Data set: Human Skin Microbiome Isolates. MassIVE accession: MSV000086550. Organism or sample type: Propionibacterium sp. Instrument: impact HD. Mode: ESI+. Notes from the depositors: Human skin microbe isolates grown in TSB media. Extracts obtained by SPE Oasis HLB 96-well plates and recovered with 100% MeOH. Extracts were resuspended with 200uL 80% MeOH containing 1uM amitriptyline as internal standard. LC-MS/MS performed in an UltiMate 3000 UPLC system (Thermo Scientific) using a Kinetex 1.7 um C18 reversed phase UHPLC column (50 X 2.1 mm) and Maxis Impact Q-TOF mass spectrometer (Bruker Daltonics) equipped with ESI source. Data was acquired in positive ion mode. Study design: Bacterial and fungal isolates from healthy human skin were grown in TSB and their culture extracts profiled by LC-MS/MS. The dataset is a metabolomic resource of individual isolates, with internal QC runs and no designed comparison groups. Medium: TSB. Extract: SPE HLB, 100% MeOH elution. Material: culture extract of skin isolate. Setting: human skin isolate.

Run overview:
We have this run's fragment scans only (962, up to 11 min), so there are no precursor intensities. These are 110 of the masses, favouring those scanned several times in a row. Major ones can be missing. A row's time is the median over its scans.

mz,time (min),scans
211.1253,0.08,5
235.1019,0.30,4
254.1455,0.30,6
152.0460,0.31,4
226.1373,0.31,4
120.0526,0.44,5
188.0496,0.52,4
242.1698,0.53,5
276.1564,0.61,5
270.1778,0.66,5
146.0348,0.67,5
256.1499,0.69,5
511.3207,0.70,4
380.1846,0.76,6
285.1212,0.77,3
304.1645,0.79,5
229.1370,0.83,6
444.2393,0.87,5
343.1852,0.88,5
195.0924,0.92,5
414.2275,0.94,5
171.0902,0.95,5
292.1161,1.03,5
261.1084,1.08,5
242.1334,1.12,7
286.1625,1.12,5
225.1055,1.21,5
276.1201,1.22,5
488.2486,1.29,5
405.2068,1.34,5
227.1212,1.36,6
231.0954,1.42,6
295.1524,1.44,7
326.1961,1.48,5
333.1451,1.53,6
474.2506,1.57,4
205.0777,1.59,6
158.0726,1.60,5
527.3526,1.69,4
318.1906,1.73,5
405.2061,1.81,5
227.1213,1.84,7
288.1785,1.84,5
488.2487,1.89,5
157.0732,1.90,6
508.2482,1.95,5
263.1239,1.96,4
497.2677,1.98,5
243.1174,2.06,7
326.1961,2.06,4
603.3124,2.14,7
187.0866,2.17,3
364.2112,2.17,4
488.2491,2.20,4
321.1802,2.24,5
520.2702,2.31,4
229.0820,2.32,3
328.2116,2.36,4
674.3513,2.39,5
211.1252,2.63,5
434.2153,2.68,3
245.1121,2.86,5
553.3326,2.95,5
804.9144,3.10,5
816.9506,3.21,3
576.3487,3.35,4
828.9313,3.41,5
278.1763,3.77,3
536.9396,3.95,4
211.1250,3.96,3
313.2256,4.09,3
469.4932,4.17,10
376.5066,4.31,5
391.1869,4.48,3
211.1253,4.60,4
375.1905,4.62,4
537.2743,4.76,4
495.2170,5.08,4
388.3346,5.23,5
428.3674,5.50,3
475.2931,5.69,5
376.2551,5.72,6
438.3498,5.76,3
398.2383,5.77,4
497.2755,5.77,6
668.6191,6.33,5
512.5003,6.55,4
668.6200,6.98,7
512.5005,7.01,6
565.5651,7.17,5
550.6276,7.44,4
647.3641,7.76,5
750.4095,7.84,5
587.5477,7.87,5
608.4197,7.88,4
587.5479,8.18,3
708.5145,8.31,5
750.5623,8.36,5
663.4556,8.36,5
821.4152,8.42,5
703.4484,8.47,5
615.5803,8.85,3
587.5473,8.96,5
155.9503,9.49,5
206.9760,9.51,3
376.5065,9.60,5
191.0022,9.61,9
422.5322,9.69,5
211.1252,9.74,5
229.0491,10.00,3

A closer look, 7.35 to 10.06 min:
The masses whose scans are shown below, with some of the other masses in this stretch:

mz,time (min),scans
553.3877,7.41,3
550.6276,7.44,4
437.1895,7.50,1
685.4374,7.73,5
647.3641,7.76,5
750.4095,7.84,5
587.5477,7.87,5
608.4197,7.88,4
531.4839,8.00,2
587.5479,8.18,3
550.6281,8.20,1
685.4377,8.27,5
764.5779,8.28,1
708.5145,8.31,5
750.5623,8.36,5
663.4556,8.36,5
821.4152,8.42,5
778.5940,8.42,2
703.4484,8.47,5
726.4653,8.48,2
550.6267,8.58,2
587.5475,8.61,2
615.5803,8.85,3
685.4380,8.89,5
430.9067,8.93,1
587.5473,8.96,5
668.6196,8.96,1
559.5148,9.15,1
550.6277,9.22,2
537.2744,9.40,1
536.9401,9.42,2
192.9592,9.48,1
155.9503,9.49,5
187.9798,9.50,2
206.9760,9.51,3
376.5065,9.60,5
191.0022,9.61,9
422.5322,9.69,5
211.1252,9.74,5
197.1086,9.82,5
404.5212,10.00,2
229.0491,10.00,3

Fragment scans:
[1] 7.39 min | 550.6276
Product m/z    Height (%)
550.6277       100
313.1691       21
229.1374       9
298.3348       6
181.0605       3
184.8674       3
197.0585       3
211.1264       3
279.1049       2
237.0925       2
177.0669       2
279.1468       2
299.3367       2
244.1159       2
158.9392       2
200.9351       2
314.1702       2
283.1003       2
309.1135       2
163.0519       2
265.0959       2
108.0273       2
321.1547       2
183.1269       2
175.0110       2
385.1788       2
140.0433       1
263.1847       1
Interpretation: Reads as inorganic or metal-containing ion. A better scan would help confirm this. (p = 0.76)

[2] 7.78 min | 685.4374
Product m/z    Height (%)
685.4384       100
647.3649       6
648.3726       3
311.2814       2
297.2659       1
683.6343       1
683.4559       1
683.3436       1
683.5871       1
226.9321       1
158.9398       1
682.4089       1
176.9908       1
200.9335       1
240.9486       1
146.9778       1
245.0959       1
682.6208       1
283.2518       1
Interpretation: Ion formula probably C42H63NaO4P+. This ion alone may not settle the call.

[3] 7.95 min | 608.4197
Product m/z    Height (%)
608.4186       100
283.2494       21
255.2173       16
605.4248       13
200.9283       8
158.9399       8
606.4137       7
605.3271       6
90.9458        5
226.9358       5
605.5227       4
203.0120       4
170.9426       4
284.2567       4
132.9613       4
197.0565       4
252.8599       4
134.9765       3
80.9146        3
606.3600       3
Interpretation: Ion formula probably C31H64NO6P2+. A better scan would help confirm this.

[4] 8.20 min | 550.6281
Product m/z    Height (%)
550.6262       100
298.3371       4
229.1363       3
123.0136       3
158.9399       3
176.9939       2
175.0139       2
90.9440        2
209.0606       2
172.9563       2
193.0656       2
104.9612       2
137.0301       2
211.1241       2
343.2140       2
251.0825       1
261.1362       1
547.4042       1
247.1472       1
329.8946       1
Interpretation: Reads as inorganic or metal-containing ion. A better scan would help confirm this. (p = 0.78)

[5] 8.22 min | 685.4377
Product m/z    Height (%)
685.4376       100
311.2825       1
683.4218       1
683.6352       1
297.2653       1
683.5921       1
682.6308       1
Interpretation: The ion is C42H63NaO4P+. This ion alone may not settle the call.

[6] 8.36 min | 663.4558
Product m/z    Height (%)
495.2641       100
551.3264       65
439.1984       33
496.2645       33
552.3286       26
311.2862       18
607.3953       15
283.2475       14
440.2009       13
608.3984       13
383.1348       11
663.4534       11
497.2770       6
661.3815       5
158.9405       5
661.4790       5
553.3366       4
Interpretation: Likely Tris(2,4-di-tert-butylphenyl)phosphate, CC(C)(C)c1ccc(OP(=O)(Oc2ccc(C(C)(C)C)cc2C(C)(C)C)Oc2ccc(C(C)(C)C)cc2C(C)(C)C)c(C(C)(C)C)c1 (C42H63O4P, [M+H]+).

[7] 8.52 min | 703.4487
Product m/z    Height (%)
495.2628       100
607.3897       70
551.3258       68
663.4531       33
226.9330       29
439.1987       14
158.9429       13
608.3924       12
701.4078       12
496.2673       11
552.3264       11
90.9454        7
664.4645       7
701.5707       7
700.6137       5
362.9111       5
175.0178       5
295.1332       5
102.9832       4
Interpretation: Ion formula probably C42H65NaO5P+. (p = 0.87).
Peak formulas, by exact mass: 551.3258: C32H49NaO4P+ (loss of C10H16O) | 495.2628: C28H41NaO4P+

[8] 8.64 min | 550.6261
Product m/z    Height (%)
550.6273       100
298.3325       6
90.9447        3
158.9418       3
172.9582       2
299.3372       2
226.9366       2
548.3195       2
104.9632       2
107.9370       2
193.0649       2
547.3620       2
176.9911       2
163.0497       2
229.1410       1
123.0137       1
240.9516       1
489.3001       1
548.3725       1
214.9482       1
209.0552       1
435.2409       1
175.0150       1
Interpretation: Reads as inorganic or metal-containing ion. A better scan would help confirm this. (p = 0.77)

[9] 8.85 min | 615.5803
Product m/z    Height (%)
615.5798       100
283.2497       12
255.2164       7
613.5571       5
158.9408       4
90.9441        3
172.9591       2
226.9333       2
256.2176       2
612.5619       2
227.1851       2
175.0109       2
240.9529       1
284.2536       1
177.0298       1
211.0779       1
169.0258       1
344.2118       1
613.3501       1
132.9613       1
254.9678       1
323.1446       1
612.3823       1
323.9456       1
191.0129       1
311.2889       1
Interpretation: Ion formula probably C38H76N2NaO2+. A better scan would help confirm this.

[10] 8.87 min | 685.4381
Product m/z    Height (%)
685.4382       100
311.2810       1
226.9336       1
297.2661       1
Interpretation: The ion is C42H63NaO4P+. This ion alone may not settle the call.

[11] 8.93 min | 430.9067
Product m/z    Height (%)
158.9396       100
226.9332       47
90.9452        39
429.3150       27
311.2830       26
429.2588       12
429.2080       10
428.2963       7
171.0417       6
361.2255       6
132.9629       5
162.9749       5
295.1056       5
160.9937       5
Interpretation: Reads as inorganic or metal-containing ion. (p = 0.80)

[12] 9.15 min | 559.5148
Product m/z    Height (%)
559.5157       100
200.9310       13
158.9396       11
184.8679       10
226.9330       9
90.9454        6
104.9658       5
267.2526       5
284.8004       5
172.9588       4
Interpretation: Reads as inorganic or metal-containing ion. (p = 0.80)

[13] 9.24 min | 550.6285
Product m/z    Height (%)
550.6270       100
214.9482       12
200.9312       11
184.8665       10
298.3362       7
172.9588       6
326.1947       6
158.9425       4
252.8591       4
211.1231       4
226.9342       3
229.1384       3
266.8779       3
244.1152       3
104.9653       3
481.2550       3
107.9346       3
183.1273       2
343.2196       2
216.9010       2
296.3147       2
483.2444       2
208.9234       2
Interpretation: Reads as inorganic or metal-containing ion. A better scan would help confirm this. (p = 0.75)

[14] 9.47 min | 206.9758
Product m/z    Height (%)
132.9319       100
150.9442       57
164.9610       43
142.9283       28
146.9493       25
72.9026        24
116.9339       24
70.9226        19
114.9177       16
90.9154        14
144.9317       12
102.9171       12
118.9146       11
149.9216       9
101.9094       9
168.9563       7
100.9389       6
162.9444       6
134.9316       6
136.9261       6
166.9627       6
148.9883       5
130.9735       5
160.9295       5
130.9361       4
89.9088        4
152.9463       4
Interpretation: Reads as inorganic or metal-containing ion. (p = 0.80)

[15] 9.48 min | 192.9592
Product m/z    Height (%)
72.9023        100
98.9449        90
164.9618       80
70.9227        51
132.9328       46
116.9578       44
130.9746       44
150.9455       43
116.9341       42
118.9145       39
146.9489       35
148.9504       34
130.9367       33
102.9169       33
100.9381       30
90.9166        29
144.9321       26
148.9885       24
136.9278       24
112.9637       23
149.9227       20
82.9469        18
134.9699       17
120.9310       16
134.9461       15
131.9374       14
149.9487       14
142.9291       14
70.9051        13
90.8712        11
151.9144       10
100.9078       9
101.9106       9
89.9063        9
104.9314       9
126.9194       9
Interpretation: Reads as inorganic or metal-containing ion. (p = 0.80)

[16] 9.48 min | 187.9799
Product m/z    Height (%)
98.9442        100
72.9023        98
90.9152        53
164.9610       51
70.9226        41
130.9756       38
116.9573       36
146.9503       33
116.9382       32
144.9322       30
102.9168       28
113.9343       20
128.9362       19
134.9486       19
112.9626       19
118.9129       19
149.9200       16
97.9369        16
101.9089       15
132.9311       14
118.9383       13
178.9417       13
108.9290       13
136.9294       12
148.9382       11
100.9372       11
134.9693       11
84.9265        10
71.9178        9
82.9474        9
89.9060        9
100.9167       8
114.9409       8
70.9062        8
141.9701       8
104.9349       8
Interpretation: Reads as inorganic or metal-containing ion. (p = 0.80)

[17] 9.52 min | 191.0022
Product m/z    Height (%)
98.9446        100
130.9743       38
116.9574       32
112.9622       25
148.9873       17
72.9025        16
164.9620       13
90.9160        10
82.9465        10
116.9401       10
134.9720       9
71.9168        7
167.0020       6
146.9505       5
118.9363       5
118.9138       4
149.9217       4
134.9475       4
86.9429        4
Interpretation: Reads as inorganic or metal-containing ion. (p = 0.80)

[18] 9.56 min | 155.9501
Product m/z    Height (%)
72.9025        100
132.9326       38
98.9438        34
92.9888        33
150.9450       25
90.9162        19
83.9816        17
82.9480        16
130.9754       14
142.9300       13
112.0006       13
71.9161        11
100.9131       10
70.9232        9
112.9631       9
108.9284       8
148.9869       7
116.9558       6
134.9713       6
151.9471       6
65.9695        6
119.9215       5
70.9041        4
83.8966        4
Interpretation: Reads as inorganic or metal-containing ion. (p = 0.80)

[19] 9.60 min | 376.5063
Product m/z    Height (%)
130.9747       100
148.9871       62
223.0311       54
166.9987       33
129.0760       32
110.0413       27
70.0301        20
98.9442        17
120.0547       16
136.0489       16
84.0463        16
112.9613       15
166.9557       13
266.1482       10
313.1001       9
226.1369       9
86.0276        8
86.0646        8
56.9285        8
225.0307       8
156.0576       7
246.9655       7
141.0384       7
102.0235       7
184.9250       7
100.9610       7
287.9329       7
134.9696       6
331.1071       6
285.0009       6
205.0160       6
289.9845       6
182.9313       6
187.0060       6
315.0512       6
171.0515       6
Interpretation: Reads as inorganic or metal-containing ion. A better scan would help confirm this. (p = 0.77)

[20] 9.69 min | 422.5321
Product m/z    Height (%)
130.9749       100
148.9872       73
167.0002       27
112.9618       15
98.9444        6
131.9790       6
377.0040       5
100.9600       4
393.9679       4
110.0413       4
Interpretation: Reads as inorganic or metal-containing ion. (p = 0.80)

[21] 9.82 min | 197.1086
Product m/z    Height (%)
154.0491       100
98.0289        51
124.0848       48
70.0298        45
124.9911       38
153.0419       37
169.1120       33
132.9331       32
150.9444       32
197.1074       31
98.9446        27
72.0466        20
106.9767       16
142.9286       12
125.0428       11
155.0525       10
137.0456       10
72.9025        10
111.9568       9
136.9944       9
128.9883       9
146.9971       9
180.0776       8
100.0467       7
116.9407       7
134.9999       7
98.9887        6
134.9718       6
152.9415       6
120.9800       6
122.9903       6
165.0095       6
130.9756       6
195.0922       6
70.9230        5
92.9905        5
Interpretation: Reads as inorganic or metal-containing ion. A better scan would help confirm this. (p = 0.68)

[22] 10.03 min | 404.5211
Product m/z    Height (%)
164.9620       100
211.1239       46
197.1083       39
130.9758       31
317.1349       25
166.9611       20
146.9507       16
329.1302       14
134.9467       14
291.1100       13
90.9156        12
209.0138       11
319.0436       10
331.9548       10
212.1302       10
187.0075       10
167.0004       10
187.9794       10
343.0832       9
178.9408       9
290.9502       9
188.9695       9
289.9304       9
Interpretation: Reads as inorganic or metal-containing ion. A better scan would help confirm this. (p = 0.78)

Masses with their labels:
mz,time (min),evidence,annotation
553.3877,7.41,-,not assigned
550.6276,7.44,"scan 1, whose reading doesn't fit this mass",not assigned
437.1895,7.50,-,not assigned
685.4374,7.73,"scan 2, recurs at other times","tentatively C42H63NaO4P+ (perhaps background, or a peak's tail)"
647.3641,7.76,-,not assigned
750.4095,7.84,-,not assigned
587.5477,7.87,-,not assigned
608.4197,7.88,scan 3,tentatively C31H64NO6P2+
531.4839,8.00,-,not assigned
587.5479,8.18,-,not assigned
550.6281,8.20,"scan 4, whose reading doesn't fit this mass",not assigned
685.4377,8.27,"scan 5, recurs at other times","probably C42H63NaO4P+ (perhaps background, or a peak's tail)"
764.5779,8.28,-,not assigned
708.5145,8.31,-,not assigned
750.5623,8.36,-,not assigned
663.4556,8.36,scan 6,"likely Tris(2,4-di-tert-butylphenyl)phosphate, C42H63O4P [M+H]+, usually a lab contaminant"
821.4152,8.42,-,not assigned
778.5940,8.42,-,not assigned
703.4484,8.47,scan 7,tentatively C42H65NaO5P+
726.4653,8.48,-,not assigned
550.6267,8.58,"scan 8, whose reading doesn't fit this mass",not assigned
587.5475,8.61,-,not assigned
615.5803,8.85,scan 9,tentatively C38H76N2NaO2+
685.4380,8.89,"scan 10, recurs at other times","probably C42H63NaO4P+ (perhaps background, or a peak's tail)"
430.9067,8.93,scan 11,probably an inorganic or metal-containing ion
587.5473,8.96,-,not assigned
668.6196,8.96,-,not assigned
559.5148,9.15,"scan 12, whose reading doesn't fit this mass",not assigned
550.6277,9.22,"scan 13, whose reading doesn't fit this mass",not assigned
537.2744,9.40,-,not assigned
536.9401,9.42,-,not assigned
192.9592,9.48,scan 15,probably an inorganic or metal-containing ion
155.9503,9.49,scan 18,probably an inorganic or metal-containing ion
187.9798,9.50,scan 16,probably an inorganic or metal-containing ion
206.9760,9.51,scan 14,probably an inorganic or metal-containing ion
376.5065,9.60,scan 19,probably an inorganic or metal-containing ion
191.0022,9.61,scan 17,probably an inorganic or metal-containing ion
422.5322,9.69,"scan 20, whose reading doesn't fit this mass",not assigned
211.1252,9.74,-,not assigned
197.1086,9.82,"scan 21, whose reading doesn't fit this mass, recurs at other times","not assigned (perhaps background, or a peak's tail)"
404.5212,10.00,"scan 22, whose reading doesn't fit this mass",not assigned
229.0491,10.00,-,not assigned